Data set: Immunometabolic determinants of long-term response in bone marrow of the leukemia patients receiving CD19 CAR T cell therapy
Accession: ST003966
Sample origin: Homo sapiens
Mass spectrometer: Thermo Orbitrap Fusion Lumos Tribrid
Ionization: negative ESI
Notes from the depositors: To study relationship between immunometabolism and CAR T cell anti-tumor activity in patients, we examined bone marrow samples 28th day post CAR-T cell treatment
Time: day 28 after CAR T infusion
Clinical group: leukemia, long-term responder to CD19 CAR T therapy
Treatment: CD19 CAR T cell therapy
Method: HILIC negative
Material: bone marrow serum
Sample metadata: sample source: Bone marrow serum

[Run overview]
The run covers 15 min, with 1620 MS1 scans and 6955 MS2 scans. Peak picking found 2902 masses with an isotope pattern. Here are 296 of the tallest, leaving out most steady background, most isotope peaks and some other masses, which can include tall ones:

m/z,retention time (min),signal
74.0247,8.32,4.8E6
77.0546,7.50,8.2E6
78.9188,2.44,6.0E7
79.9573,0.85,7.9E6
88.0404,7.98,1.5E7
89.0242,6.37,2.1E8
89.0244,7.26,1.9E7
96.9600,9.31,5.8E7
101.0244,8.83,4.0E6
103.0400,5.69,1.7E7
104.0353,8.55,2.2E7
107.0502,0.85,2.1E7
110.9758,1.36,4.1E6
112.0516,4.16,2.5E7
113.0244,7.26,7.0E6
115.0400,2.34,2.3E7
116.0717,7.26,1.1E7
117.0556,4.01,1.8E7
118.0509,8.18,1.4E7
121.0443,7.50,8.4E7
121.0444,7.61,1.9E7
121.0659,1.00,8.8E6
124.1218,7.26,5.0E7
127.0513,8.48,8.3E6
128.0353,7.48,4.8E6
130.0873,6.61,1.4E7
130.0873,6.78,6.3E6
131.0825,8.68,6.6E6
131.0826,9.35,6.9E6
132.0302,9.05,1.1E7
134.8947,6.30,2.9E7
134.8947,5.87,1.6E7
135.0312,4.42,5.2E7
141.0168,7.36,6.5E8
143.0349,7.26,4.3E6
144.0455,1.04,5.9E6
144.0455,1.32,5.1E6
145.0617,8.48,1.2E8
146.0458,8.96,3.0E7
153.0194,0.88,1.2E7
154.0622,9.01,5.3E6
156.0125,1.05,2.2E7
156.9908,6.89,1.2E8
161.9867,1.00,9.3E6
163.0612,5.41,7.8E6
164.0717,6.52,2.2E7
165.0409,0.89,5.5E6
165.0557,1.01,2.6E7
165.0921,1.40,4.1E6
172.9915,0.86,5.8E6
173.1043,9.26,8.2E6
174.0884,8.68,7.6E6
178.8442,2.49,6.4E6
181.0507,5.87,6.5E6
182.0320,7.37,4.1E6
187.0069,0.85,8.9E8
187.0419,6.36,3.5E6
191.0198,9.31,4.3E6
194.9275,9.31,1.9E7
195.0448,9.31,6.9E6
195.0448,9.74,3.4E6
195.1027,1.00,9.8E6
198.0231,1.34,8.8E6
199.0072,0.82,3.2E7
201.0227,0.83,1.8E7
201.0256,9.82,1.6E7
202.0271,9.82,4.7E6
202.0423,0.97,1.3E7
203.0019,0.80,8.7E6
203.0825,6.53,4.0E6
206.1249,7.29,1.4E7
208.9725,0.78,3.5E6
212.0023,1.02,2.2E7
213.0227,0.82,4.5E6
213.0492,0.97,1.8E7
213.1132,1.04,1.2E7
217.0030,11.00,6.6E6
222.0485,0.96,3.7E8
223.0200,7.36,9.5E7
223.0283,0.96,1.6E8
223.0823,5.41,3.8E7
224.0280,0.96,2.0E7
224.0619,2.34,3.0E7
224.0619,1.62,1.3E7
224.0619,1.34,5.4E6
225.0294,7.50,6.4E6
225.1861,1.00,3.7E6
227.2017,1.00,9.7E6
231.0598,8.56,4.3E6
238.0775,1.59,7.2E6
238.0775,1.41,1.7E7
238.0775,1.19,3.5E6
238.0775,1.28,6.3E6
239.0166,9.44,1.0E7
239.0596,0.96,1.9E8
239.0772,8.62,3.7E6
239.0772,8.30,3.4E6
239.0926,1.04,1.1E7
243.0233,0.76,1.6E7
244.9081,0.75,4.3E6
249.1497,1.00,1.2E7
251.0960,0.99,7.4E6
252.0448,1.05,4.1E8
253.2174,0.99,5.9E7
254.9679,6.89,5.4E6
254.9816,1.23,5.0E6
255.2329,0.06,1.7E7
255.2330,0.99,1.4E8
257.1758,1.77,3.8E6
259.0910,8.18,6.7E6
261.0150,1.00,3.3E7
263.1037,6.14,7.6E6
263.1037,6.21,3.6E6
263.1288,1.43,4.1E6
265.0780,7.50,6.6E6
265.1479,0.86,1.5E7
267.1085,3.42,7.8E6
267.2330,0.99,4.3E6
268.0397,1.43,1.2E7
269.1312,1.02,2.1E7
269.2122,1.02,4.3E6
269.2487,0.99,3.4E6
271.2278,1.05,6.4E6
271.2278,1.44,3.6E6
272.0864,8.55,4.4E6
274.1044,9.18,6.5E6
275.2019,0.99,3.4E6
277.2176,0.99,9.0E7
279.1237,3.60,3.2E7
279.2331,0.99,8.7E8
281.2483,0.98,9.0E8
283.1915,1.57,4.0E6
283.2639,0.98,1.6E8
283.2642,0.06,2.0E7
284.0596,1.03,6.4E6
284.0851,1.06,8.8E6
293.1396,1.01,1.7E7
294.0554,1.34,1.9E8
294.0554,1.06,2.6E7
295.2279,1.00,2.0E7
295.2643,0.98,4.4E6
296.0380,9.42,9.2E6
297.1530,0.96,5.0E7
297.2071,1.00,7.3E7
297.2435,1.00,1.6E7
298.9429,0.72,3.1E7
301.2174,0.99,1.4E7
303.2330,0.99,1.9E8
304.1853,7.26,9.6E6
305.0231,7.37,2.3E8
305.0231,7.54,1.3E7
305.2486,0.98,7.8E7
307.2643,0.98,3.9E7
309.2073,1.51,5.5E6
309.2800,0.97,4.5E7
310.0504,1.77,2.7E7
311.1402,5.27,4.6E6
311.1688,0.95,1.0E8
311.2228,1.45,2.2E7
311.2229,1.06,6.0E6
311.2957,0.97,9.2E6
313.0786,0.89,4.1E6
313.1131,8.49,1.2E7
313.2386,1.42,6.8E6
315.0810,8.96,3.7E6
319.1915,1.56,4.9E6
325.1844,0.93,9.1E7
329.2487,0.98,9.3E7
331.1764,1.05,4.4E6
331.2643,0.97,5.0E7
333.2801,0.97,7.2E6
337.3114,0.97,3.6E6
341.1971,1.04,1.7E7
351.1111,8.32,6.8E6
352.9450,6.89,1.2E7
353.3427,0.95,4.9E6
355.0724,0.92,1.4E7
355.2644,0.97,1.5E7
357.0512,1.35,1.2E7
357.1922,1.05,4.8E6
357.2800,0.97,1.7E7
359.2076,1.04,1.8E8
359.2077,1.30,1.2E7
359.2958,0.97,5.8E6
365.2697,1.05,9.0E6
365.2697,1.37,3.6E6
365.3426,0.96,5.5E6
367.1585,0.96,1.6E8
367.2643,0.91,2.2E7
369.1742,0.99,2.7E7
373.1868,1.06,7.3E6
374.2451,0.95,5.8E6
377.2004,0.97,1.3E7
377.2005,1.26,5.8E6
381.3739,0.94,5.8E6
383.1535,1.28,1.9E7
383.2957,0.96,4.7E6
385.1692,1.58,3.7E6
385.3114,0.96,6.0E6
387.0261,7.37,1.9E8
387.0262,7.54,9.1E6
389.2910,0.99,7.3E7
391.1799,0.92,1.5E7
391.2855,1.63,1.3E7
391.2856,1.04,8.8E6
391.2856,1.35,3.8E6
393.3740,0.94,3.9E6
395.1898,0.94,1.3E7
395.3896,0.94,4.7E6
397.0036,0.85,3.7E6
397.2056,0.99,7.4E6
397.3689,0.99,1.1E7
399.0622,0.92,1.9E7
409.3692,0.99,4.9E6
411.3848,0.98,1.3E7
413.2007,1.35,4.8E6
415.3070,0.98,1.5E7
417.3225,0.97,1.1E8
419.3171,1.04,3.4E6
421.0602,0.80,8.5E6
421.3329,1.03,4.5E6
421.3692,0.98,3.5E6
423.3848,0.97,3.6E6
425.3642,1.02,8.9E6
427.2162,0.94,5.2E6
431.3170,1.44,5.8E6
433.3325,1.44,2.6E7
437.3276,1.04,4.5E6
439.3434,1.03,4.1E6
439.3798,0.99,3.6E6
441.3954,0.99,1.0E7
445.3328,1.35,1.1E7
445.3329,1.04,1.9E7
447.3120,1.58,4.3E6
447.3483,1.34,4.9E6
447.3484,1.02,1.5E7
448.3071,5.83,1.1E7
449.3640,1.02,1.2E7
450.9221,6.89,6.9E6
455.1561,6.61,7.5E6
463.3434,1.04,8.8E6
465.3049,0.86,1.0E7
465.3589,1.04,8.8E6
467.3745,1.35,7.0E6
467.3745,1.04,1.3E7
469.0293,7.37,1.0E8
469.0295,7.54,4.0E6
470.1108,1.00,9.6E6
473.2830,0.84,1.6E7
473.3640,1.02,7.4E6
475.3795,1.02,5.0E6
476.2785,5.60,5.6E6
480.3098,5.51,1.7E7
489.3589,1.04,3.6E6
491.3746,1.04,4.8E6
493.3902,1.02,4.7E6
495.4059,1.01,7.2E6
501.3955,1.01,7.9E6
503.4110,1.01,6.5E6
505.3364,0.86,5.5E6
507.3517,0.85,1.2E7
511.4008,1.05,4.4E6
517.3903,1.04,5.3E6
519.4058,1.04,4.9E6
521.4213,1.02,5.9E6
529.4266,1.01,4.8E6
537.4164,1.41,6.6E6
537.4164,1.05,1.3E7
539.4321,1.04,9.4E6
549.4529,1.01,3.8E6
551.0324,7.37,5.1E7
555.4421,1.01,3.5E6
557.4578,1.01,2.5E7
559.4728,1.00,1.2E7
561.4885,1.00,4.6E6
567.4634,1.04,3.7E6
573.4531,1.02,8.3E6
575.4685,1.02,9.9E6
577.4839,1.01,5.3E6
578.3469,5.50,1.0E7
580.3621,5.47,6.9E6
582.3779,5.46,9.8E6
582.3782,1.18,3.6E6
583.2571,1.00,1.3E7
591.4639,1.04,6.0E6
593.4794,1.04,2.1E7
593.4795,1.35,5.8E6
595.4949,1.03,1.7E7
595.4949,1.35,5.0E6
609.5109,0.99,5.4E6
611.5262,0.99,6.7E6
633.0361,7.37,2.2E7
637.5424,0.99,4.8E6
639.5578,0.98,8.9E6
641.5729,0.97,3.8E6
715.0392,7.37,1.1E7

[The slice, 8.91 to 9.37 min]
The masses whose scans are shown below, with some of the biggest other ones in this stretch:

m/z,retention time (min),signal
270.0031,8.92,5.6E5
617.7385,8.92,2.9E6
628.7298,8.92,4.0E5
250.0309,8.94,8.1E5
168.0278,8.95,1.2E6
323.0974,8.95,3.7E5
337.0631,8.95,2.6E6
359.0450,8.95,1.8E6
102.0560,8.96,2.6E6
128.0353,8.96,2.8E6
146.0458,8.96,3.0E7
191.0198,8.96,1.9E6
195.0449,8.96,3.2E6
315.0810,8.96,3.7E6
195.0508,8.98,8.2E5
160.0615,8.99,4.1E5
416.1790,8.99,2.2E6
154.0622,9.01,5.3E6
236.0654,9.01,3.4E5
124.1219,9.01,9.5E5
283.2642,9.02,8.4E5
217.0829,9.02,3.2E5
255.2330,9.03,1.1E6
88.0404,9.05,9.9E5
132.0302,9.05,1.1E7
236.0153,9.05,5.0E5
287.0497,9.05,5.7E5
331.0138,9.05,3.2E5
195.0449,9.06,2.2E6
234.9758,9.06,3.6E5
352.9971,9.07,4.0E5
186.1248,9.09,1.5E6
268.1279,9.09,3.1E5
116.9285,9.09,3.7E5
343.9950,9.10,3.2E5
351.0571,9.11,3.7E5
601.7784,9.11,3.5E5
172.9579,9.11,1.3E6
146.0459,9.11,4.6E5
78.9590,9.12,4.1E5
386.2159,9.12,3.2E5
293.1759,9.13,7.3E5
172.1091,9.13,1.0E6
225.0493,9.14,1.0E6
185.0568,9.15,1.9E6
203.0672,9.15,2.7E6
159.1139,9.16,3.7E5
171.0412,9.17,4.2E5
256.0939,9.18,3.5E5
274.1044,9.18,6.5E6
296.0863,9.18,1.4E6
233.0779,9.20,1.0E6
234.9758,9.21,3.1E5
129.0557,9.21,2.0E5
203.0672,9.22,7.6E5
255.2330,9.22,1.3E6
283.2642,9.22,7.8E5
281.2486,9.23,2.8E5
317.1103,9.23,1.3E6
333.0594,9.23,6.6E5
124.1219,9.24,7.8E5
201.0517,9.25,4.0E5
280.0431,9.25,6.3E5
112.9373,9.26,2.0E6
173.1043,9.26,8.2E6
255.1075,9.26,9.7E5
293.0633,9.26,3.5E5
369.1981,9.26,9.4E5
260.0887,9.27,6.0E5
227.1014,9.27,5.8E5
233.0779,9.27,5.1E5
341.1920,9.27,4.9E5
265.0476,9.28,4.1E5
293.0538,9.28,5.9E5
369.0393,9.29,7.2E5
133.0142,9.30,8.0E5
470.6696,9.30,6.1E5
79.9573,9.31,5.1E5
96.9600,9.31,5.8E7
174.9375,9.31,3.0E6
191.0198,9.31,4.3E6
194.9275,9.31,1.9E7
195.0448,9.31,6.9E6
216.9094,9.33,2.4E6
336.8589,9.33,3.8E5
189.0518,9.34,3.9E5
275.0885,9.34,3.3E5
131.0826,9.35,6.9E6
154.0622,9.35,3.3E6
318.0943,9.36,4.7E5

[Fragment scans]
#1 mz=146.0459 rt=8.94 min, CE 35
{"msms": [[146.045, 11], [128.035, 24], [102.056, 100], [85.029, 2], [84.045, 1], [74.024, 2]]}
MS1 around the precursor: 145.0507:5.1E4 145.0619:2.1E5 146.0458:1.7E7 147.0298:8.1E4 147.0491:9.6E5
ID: Ion formula C5H8NO4-; adduct and structure open. Likely class: Carboxylic acids and derivatives.
Peaks:
  m/z 102.056 C4H8NO2- (loss of CO2)
  m/z 128.035 C5H6NO3- (loss of H2O)
  m/z 146.045 C5H8NO4- (precursor)

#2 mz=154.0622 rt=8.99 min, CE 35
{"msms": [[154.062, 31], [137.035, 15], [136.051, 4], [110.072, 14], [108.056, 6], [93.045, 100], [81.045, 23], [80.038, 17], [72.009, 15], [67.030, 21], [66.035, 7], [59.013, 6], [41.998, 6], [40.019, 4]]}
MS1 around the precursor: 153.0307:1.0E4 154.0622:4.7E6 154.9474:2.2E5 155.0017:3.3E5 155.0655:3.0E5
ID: histidine, C6H9N3O2, [M-H]-, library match (level 2). SMILES NC(Cc1cnc[nH]1)C(=O)O. Class: Carboxylic acids and derivatives.
Peaks:
  m/z 66.035 C4H4N- (loss of C2H4N2O2)
  m/z 67.030 C3H3N2- (loss of C3H5NO2)
  m/z 72.009 C2H2NO2- (loss of C4H6N2)
  m/z 80.038 C4H4N2-•
  m/z 81.045 C4H5N2- (loss of C2H3NO2)
  m/z 93.045 C5H5N2- (loss of CH3NO2)
  m/z 108.056 C5H6N3- (loss of CH2O2)
  m/z 110.072 C5H8N3- (loss of CO2)
  m/z 136.051 C6H6N3O- (loss of H2O)
  m/z 137.035 C6H5N2O2- (loss of NH3)
  m/z 154.062 C6H8N3O2- (precursor)

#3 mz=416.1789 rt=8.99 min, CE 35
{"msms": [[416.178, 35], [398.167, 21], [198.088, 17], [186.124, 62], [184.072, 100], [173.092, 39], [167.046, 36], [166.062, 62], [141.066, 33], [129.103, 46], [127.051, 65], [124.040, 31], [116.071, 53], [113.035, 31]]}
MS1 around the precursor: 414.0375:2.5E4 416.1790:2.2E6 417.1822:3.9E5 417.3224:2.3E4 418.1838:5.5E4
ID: C16H26N5O8-; most likely C16H27N5O8 as [M-H]-. No structure assigned. Likely class: Polypeptides.
Peaks:
  m/z 113.035 C4H5N2O2-
  m/z 116.071 C5H10NO2-
  m/z 124.040 C6H6NO2-
  m/z 127.051 C5H7N2O2-
  m/z 129.103 C6H13N2O-
  m/z 141.066 C6H9N2O2-
  m/z 166.062 C7H8N3O2-
  m/z 167.046 C7H7N2O3-
  m/z 173.092 C7H13N2O3-
  m/z 184.072 C7H10N3O3-
  m/z 186.124 C8H16N3O2-
  m/z 198.088 C8H12N3O3-
  m/z 398.167 C16H24N5O7- (loss of H2O)
  m/z 416.178 C16H26N5O8- (precursor)
Structure candidates for C16H27N5O8 [M-H]-, most likely first:
  CC(C)C(NC(=O)CNC(=O)CNC(=O)CNC(=O)C(N)CCC(=O)O)C(=O)O (in silico) (0.14)
  other (0.86)

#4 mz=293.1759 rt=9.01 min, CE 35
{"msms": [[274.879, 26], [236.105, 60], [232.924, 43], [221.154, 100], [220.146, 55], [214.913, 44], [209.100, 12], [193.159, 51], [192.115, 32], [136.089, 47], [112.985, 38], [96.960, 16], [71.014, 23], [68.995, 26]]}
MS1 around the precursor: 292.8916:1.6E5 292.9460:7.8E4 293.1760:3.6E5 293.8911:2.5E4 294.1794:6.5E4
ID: [M-H]- of C17H26O4; probably CC(C)(C)C1=CC(O)(CCC(=O)O)C=C(C(C)(C)C)C1=O or a near isomer. Likely class: Prenol lipids.
Peaks:
  m/z 71.014 C3H3O2-
  m/z 136.089 C9H12O-•
  m/z 192.115 C12H16O2-•
  m/z 193.159 C13H21O-
  m/z 220.146 C14H20O2-•
  m/z 221.154 C14H21O2- (loss of C3H4O2)
  m/z 236.105 C13H16O4-•
Structure candidates for C17H26O4 [M-H]-, most likely first:
  CC(C)(C)C1=CC(O)(CCC(=O)O)C=C(C(C)(C)C)C1=O (0.42)
  other (0.58)

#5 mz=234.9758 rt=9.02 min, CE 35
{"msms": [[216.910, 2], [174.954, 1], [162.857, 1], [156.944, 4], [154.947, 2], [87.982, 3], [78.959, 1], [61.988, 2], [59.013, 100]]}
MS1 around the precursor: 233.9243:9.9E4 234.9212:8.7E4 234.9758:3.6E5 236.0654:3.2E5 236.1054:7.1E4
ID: Small ions: 59.013 C2H3O2-. Tentative formulas, best first: C6H4ClN2O6- 0.20.

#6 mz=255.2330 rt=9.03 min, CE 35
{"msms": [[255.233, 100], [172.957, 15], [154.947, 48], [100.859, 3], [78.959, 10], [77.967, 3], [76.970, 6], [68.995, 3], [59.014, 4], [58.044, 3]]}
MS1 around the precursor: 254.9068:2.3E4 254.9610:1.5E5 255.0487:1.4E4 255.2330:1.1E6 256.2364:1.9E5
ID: Ion formula C16H31O2-; adduct and structure open.

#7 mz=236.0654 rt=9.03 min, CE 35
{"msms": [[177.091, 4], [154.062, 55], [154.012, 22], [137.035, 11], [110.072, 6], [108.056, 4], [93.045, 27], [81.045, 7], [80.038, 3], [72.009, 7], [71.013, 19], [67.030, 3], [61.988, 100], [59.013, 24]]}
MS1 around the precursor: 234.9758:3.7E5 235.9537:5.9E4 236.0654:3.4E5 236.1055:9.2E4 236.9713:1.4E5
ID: Elutes with scan 2, and together they fit one molecule, C6H9N3O2, as [M-H]- there and [M-H+CH3COONa]- here. That would make the ion C8H11N3NaO4-.
Peaks:
  m/z 59.013 C2H3O2-
  m/z 71.013 C3H3O2-
  m/z 72.009 C2H2NO2-
  m/z 81.045 C4H5N2-
  m/z 93.045 C5H5N2-
  m/z 110.072 C5H8N3-
  m/z 137.035 C6H5N2O2- (loss of C2H6NNaO2)
  m/z 154.012 C4H5NNaO4- (loss of C4H6N2)
  m/z 154.062 C6H8N3O2- (loss of C2H3NaO2)

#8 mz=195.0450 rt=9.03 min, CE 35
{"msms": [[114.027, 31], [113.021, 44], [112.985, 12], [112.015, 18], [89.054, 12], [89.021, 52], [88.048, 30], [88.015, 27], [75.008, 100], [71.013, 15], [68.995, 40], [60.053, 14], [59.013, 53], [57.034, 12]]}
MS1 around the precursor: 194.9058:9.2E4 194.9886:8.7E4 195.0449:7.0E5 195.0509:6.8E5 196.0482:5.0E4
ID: Best ion formula, uncertain: C5H11N2O4S-. The call may need more than this one scan. Some main peaks are unassigned, so the spectrum may be mixed. The spectrum may be mixed.

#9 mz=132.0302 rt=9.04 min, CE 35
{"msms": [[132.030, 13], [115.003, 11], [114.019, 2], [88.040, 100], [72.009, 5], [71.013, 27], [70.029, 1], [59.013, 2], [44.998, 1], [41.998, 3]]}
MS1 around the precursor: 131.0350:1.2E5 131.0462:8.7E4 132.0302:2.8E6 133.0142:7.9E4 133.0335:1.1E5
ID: Ion formula C4H6NO4-; adduct and structure open. Likely class: Carboxylic acids and derivatives.
Peaks:
  m/z 71.013 C3H3O2- (loss of CH3NO2)
  m/z 72.009 C2H2NO2- (loss of C2H4O2)
  m/z 88.040 C3H6NO2- (loss of CO2)
  m/z 115.003 C4H3O4- (loss of NH3)
  m/z 132.030 C4H6NO4- (precursor)

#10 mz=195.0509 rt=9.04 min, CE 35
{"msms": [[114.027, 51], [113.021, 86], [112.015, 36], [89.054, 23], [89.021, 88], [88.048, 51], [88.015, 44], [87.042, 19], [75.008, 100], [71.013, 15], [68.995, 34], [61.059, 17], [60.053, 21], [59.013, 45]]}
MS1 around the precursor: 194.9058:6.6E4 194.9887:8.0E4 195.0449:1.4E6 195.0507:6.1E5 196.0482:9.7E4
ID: Tentatively Gluconic acid, O=C(O)C(O)C(O)C(O)C(O)CO or a related isomer (C6H12O7, [M-H]-). Some main peaks are unassigned, so the spectrum may be mixed. The spectrum may be mixed.

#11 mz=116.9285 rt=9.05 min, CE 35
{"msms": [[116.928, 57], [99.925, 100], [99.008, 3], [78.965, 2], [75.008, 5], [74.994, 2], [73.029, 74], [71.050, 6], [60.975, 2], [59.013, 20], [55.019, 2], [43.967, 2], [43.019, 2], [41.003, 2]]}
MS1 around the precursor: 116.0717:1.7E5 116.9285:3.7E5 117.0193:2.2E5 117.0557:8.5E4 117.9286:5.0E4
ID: Reads as inorganic or metal-containing ion. This scan alone may not settle the call.

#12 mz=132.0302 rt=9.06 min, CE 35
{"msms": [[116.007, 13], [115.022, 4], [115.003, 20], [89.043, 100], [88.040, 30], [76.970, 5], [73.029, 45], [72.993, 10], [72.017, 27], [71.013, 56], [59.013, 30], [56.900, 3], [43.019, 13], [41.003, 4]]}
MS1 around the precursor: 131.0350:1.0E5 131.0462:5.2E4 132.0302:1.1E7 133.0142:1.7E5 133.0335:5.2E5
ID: C4H6NO4-; most likely C4H7NO4 as [M-H]-. No structure assigned.
Peaks:
  m/z 43.019 C2H3O- (loss of C2H3NO3)
  m/z 59.013 C2H3O2- (loss of C2H3NO2)
  m/z 71.013 C3H3O2- (loss of CH3NO2)
  m/z 72.993 C2HO3- (loss of C2H5NO)
  m/z 73.029 C3H5O2- (loss of CHNO2)
  m/z 88.040 C3H6NO2- (loss of CO2)
  m/z 115.003 C4H3O4- (loss of NH3)
Structure candidates for C4H7NO4 [M-H]-, most likely first:
  Aspartic acid, NC(CC(=O)O)C(=O)O (0.36)
  4-amino-2-hydroxy-4-oxobutanoic acid, NC(=O)CC(O)C(=O)O (0.04)
  other (0.60)

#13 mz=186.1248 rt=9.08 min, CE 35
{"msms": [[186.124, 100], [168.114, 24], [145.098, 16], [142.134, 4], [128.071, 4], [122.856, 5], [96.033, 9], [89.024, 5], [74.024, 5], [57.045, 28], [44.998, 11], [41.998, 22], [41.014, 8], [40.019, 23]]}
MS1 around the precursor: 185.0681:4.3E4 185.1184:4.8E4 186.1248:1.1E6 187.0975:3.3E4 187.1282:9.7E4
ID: Ion formula C8H16N3O2-; adduct and structure open. Likely class: Carboxylic acids and derivatives.
Peaks:
  m/z 40.019 C2H2N-
  m/z 41.998 CNO-
  m/z 44.998 CHO2-
  m/z 57.045 C2H5N2-
  m/z 74.024 C2H4NO2-
  m/z 96.033 C4H4N2O-•
  m/z 128.071 C6H10NO2- (loss of C2H6N2)
  m/z 142.134 C7H16N3- (loss of CO2)
  m/z 145.098 C6H13N2O2- (loss of C2H3N)
  m/z 168.114 C8H14N3O- (loss of H2O)
  m/z 186.124 C8H16N3O2- (precursor)

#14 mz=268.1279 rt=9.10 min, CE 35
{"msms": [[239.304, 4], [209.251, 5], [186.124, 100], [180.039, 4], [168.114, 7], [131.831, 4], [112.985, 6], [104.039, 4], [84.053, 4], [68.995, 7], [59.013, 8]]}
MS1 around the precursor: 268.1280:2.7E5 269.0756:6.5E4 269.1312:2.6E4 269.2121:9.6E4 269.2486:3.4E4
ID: Small ions: 168.114 C8H14N3O-, 59.013 C2H3O2-.

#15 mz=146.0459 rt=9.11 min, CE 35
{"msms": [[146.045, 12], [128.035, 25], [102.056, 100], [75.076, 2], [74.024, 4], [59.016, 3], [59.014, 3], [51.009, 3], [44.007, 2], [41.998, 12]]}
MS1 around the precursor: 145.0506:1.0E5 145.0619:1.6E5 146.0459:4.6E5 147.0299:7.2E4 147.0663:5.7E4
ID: Likely glutamic acid, NC(CCC(=O)O)C(=O)O (C5H9NO4, [M-H]-). Likely class: Carboxylic acids and derivatives.
Peaks:
  m/z 41.998 CNO-
  m/z 74.024 C2H4NO2- glycinate
  m/z 102.056 C4H8NO2- (loss of CO2)
  m/z 128.035 C5H6NO3- (loss of H2O)
  m/z 146.045 C5H8NO4- (precursor)
Structure candidates for C5H9NO4 [M-H]-, most likely first:
  glutamic acid, NC(CCC(=O)O)C(=O)O (0.78)
  other (0.22)

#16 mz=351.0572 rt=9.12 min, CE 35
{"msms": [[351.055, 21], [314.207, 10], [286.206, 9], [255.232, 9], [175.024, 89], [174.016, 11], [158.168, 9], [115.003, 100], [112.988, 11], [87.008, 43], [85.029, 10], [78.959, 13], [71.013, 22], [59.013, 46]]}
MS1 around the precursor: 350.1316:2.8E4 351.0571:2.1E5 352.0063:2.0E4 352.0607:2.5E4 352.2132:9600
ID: Ion formula C12H15O12-; adduct and structure open. Likely class: Dihydrofurans.
Peaks:
  m/z 59.013 C2H3O2-
  m/z 71.013 C3H3O2-
  m/z 85.029 C4H5O2-
  m/z 87.008 C3H3O3-
  m/z 112.988 C4HO4-
  m/z 115.003 C4H3O4-
  m/z 174.016 C6H6O6-•
  m/z 175.024 C6H7O6-
  m/z 351.055 C12H15O12- (precursor)

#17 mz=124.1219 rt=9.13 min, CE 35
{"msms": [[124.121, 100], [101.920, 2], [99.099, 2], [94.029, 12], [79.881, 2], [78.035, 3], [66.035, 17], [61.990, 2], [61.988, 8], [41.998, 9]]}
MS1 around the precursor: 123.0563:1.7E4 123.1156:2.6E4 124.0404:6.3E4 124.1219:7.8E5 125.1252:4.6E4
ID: No annotation.

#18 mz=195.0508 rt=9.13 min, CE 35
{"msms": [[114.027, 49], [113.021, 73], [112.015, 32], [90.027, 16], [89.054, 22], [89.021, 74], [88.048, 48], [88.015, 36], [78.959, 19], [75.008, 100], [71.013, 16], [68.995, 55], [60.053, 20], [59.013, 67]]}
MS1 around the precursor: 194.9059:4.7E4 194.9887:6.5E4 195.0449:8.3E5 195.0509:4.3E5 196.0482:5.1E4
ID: Tentatively Gluconic acid, O=C(O)C(O)C(O)C(O)C(O)CO or a related isomer (C6H12O7, [M-H]-). Some main peaks are unassigned, so the spectrum may be mixed. The spectrum may be mixed.

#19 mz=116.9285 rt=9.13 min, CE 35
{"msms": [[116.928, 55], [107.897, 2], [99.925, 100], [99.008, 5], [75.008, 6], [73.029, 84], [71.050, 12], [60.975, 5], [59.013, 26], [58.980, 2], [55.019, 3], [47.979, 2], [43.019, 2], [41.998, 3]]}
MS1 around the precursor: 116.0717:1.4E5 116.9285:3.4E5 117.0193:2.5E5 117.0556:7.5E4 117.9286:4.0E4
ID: No annotation. The spectrum may be mixed.

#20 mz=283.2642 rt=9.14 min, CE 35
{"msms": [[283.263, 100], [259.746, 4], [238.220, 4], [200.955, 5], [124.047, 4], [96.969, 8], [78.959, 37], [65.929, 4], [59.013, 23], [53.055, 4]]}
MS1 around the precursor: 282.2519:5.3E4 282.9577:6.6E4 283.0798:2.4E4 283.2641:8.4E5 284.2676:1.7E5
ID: Ion formula C18H35O2-; adduct and structure open.

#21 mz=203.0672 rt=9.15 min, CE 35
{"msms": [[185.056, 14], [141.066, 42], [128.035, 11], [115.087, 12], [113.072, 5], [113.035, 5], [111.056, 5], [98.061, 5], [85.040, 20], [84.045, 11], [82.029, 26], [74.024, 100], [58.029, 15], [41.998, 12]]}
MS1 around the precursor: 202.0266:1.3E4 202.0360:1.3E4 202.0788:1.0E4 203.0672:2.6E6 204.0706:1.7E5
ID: Tentatively NC(CCC(=O)O)C(=O)NCC(=O)O or a related isomer (C7H12N2O5, [M-H]-). Likely class: Carboxylic acids and derivatives.
Peaks:
  m/z 41.998 CNO-
  m/z 58.029 C2H4NO-
  m/z 74.024 C2H4NO2-
  m/z 82.029 C4H4NO-
  m/z 84.045 C4H6NO-
  m/z 85.040 C3H5N2O-
  m/z 98.061 C5H8NO-
  m/z 111.056 C5H7N2O- (loss of C2H4O4)
  m/z 113.035 C4H5N2O2- (loss of C3H6O3)
  m/z 113.072 C5H9N2O- (loss of C2H2O4)
  m/z 115.087 C5H11N2O- (loss of C2O4)
  m/z 128.035 C5H6NO3- (loss of C2H5NO2)
  m/z 141.066 C6H9N2O2- (loss of CH2O3)
  m/z 185.056 C7H9N2O4- (loss of H2O)

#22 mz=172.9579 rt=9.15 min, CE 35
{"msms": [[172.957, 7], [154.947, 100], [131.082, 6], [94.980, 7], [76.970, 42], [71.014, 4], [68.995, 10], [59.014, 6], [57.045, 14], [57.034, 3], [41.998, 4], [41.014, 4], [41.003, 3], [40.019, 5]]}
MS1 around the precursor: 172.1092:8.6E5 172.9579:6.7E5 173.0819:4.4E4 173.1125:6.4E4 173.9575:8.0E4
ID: Reads as inorganic or metal-containing ion.

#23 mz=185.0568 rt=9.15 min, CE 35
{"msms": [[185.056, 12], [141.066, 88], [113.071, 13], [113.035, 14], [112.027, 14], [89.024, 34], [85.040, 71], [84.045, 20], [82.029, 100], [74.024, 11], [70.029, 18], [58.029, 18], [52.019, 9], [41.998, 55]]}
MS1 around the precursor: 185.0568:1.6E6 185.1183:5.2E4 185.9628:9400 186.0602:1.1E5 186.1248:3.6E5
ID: Elutes with scan 21, and together they fit one molecule, C7H12N2O5, as [M-H]- there and [M-H-H2O]- here. That would make the ion C7H9N2O4-.
Peaks:
  m/z 41.998 CNO-
  m/z 52.019 C3H2N-
  m/z 58.029 C2H4NO-
  m/z 70.029 C3H4NO-
  m/z 74.024 C2H4NO2-
  m/z 82.029 C4H4NO-
  m/z 84.045 C4H6NO-
  m/z 85.040 C3H5N2O-
  m/z 89.024 C3H5O3- (loss of C4H4N2O)
  m/z 112.027 C4H4N2O2-•
  m/z 113.035 C4H5N2O2- (loss of C3H4O2)
  m/z 113.071 C5H9N2O- (loss of C2O3)
  m/z 141.066 C6H9N2O2- (loss of CO2)
  m/z 185.056 C7H9N2O4- (precursor)

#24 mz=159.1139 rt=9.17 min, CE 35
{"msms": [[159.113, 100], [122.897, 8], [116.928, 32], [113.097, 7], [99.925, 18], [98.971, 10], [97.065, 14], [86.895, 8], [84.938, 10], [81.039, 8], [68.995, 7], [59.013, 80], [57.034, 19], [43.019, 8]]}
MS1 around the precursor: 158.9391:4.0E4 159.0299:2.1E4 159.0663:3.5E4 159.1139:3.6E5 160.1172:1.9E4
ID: C7H15N2O2-; most likely C7H16N2O2 as [M-H]-. No structure assigned.
Peaks:
  m/z 43.019 C2H3O-
  m/z 57.034 C3H5O-
  m/z 59.013 C2H3O2-
  m/z 97.065 C6H9O- (loss of CH6N2O)
  m/z 159.113 C7H15N2O2- (precursor)

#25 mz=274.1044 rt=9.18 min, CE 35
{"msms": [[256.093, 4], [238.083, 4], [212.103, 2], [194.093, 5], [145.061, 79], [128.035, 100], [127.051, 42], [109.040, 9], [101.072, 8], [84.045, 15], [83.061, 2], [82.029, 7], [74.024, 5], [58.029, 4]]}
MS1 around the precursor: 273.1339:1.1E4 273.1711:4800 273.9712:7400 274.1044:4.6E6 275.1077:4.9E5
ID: Ion formula C10H16N3O6-; adduct and structure open. Likely class: Carboxylic acids and derivatives.
Peaks:
  m/z 58.029 C2H4NO-
  m/z 74.024 C2H4NO2-
  m/z 82.029 C4H4NO-
  m/z 84.045 C4H6NO-
  m/z 101.072 C4H9N2O-
  m/z 109.040 C5H5N2O-
  m/z 127.051 C5H7N2O2-
  m/z 128.035 C5H6NO3-
  m/z 145.061 C5H9N2O3-
  m/z 194.093 C9H12N3O2- (loss of CH4O4)
  m/z 238.083 C10H12N3O4- (loss of 2 H2O)

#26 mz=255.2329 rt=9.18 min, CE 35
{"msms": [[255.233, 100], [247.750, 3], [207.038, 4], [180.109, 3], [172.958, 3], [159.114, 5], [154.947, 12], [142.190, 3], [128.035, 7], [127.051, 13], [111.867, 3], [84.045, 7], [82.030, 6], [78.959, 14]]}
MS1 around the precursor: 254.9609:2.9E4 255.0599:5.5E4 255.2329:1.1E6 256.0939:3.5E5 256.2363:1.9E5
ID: Best ion formula, uncertain: C16H31O2-.

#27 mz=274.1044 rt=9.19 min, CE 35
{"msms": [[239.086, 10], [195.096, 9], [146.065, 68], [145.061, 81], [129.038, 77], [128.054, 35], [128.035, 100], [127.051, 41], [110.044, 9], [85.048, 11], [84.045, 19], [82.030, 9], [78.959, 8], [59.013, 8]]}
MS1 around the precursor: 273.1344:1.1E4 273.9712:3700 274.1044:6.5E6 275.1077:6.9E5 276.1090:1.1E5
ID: Tentatively gamma-Glutamylglutamine, NC(=O)CCC(NC(=O)CCC(N)C(=O)O)C(=O)O or a related isomer (C10H17N3O6, [M-H]-). Likely class: Carboxylic acids and derivatives.
Peaks:
  m/z 59.013 C2H3O2-
  m/z 82.030 C4H4NO-
  m/z 84.045 C4H6NO-
  m/z 127.051 C5H7N2O2-
  m/z 128.035 C5H6NO3-
  m/z 145.061 C5H9N2O3-
Structure candidates for C10H17N3O6 [M-H]-, most likely first:
  gamma-Glutamylglutamine, NC(=O)CCC(NC(=O)CCC(N)C(=O)O)C(=O)O (0.29)
  GEQ dipeptide, NC(CCC(=O)NC(=O)CCC(N)C(=O)O)C(=O)O (0.10)
  other (0.61)

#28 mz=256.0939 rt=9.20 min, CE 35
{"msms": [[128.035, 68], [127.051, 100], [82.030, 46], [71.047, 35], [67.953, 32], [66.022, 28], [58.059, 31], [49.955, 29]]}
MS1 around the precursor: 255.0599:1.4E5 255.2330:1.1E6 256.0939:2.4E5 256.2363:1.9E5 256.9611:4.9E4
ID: Best ion formula, uncertain: C10H14N3O5-. Likely class: Carboxylic acids and derivatives.
Peaks:
  m/z 66.022 C3H2N2-•
  m/z 82.030 C4H4NO-
  m/z 127.051 C5H7N2O2-
  m/z 128.035 C5H6NO3-

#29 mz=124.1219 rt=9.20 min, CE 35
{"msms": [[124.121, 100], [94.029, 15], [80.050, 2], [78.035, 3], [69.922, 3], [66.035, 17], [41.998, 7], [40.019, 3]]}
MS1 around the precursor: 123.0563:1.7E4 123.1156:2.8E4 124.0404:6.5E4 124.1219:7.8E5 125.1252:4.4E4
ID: Unassigned.

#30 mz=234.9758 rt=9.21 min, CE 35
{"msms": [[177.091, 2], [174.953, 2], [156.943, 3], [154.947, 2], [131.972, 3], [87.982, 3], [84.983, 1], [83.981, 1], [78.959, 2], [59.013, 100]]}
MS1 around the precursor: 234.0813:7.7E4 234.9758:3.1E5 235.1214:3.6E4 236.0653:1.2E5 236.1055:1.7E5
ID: Small ions: 59.013 C2H3O2-. Tentative formulas, best first: C6H4ClN2O6- 0.22.

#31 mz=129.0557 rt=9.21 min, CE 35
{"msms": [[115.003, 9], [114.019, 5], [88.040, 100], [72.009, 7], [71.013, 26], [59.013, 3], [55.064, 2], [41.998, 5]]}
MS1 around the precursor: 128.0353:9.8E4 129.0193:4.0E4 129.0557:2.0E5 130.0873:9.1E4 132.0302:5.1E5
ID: Ion formula C6H9O3-; adduct and structure open. Some main peaks are unassigned, so the spectrum may be mixed.

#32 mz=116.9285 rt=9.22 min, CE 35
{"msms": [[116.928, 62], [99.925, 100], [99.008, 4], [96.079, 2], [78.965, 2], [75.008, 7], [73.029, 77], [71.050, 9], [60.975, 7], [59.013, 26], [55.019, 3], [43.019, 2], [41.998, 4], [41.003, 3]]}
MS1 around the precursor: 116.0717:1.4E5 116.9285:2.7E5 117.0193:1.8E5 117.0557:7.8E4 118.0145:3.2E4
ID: Unknown. The spectrum may be mixed.

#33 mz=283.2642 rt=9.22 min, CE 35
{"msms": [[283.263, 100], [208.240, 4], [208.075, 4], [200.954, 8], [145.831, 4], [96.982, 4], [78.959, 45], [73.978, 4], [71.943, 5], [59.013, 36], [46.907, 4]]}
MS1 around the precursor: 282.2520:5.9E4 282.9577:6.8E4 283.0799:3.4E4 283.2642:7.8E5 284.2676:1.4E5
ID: Ion formula C18H35O2-; adduct and structure open.

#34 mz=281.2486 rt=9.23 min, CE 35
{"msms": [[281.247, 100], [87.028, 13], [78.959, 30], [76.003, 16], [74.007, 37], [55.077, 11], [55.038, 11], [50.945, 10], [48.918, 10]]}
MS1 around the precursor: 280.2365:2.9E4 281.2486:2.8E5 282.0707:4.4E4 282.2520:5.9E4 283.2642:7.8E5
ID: Best ion formula, uncertain: C18H33O2-. Some main peaks are unassigned, so the spectrum may be mixed.

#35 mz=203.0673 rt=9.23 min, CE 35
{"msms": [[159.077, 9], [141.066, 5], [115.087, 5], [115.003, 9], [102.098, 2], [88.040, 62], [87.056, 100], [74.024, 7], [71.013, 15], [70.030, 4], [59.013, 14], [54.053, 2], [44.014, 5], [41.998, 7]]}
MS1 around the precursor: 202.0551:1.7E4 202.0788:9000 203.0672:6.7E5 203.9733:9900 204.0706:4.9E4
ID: Tentatively Ala-asp, CC(N)C(=O)NC(CC(=O)O)C(=O)O or a related isomer (C7H12N2O5, [M-H]-). Likely class: Carboxylic acids and derivatives.
Peaks:
  m/z 41.998 CNO-
  m/z 44.014 CH2NO-
  m/z 59.013 C2H3O2-
  m/z 70.030 C3H4NO-
  m/z 71.013 C3H3O2-
  m/z 74.024 C2H4NO2-
  m/z 87.056 C3H7N2O-
  m/z 88.040 C3H6NO2-
  m/z 115.003 C4H3O4- (loss of C3H8N2O)
  m/z 115.087 C5H11N2O- (loss of C2O4)
  m/z 141.066 C6H9N2O2- (loss of CH2O3)
  m/z 159.077 C6H11N2O3- (loss of CO2)

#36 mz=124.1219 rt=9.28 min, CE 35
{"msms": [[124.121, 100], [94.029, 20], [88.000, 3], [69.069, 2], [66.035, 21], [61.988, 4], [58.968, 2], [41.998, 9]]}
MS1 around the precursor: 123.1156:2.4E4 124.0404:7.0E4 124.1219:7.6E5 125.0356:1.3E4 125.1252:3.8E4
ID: No confident match or formula.

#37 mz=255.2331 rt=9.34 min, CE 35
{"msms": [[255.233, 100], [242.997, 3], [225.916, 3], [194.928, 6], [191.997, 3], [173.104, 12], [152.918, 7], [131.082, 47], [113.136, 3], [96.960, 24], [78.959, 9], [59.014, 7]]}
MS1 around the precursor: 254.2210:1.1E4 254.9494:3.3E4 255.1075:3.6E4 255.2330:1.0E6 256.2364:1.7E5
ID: C16H31O2-; most likely C16H32O2 as [M-H]-. No structure assigned.

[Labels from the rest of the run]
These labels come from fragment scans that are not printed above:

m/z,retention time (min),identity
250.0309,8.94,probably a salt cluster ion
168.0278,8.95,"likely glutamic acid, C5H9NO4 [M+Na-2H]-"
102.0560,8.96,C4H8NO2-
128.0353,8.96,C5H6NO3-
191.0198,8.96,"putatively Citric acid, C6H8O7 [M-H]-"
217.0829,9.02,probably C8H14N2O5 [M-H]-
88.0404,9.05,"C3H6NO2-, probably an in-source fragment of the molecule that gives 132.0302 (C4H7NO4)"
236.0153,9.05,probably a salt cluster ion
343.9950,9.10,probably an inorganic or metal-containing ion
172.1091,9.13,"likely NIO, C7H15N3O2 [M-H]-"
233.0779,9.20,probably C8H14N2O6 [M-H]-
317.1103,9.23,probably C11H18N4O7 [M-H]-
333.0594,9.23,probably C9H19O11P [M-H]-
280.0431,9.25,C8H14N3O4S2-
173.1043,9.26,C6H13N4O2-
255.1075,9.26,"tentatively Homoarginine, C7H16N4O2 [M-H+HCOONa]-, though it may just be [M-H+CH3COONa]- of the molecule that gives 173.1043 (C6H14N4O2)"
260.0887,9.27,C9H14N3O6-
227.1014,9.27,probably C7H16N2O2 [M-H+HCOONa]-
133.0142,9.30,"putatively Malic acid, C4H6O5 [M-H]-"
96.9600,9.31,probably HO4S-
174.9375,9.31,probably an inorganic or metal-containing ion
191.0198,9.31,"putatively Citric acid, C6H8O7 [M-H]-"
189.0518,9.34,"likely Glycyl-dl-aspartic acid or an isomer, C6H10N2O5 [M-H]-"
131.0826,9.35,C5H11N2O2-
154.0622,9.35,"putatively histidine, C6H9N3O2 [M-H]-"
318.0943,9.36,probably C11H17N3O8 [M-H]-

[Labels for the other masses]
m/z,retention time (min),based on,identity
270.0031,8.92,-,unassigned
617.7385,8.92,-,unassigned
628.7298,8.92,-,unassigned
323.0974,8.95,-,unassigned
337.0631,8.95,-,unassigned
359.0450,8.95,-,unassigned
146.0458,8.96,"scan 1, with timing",probably [M-H]- of the molecule that gives 168.0278 (likely glutamic acid)
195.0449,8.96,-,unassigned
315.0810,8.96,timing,probably [2M+Na-2H]- of the molecule that gives 168.0278 (likely glutamic acid)
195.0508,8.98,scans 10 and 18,"tentatively Gluconic acid or an isomer, C6H12O7 [M-H]- (the spectrum may be mixed)"
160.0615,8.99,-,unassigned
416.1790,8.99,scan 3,probably C16H27N5O8 [M-H]-
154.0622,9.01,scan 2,"putatively histidine, C6H9N3O2 [M-H]-"
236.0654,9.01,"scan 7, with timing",probably [M-H+CH3COONa]- of the molecule that gives 154.0622 (putatively histidine)
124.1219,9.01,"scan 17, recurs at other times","unassigned (perhaps background, or a peak's tail)"
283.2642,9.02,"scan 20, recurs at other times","probably C18H35O2- (perhaps background, or a peak's tail)"
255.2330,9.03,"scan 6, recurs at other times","probably C16H31O2- (perhaps background, or a peak's tail)"
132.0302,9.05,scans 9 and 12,probably C4H7NO4 [M-H]-
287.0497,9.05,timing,probably [2M+Na-2H]- of the molecule that gives 132.0302 (C4H7NO4)
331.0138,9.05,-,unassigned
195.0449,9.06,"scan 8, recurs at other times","tentatively C5H11N2O4S- (the spectrum may be mixed) (perhaps background, or a peak's tail)"
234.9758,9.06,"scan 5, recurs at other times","unassigned (perhaps background, or a peak's tail)"
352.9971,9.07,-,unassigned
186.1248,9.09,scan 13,C8H16N3O2-
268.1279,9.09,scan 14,unassigned
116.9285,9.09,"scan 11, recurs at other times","probably an inorganic or metal-containing ion (perhaps background, or a peak's tail)"
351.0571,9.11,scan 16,C12H15O12-
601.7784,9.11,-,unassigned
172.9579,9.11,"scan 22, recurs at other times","probably an inorganic or metal-containing ion (perhaps background, or a peak's tail)"
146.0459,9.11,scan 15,"likely glutamic acid, C5H9NO4 [M-H]-"
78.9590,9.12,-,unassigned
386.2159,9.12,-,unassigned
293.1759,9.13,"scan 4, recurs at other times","likely CC(C)(C)C1=CC(O)(CCC(=O)O)C=C(C(C)(C)C)C1=O or an isomer, C17H26O4 [M-H]-, usually a lab contaminant (perhaps background, or a peak's tail)"
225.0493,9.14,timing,probably [M+Na-2H]- of the molecule that gives 203.0672 (tentatively NC(CCC(=O)O)C(=O)NCC(=O)O or an isomer)
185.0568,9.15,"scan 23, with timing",probably [M-H-H2O]- of the molecule that gives 203.0672 (tentatively NC(CCC(=O)O)C(=O)NCC(=O)O or an isomer)
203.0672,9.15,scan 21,"tentatively NC(CCC(=O)O)C(=O)NCC(=O)O or an isomer, C7H12N2O5 [M-H]-"
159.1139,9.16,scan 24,probably C7H16N2O2 [M-H]-
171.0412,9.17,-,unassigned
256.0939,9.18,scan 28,tentatively C10H14N3O5-
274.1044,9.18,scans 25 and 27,"tentatively gamma-Glutamylglutamine or an isomer, C10H17N3O6 [M-H]-"
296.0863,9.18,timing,probably [M+Na-2H]- of the molecule that gives 274.1044 (tentatively gamma-Glutamylglutamine or an isomer)
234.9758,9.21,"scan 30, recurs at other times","unassigned (perhaps background, or a peak's tail)"
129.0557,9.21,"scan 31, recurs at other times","probably C6H9O3- (the spectrum may be mixed) (perhaps background, or a peak's tail)"
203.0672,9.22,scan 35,"tentatively Ala-asp or an isomer, C7H12N2O5 [M-H]-"
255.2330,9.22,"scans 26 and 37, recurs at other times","probably C16H32O2 [M-H]- (perhaps background, or a peak's tail)"
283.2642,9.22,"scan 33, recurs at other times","probably C18H35O2- (perhaps background, or a peak's tail)"
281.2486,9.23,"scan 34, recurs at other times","tentatively C18H33O2- (the spectrum may be mixed) (perhaps background, or a peak's tail)"
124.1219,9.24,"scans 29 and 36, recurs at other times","unassigned (perhaps background, or a peak's tail)"
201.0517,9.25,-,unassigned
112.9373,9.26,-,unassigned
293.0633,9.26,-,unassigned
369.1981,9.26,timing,probably [2M+Na-2H]- of the molecule that gives 173.1043 (C6H14N4O2)
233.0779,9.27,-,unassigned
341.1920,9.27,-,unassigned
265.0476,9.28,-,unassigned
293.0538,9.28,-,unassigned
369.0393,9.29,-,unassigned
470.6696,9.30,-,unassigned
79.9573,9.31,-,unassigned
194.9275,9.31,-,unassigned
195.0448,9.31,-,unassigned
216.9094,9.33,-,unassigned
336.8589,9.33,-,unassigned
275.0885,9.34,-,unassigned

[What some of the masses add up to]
- At 8.95 min, 3 masses probably come from one molecule, likely glutamic acid (C5H9NO4): 168.0278 [M+Na-2H]-, 146.0458 [M-H]- and 315.0810 [2M+Na-2H]-.
- At 9.01 min, 2 masses probably come from one molecule, putatively histidine (C6H9N3O2): 154.0622 [M-H]- and 236.0654 [M-H+CH3COONa]-.
- At 9.05 min, 3 masses probably come from one molecule, C4H7NO4: 132.0302 [M-H]-, 287.0497 [2M+Na-2H]- and 88.0404 fragment.
- At 9.15 min, 3 masses probably come from one molecule, tentatively NC(CCC(=O)O)C(=O)NCC(=O)O or an isomer (C7H12N2O5): 203.0672 [M-H]-, 225.0493 [M+Na-2H]- and 185.0568 [M-H-H2O]-.
- At 9.18 min, 2 masses probably come from one molecule, tentatively gamma-Glutamylglutamine or an isomer (C10H17N3O6): 274.1044 [M-H]- and 296.0863 [M+Na-2H]-.
- At 9.26 min, 2 masses probably come from one molecule, C6H14N4O2: 173.1043 [M-H]- and 369.1981 [2M+Na-2H]-.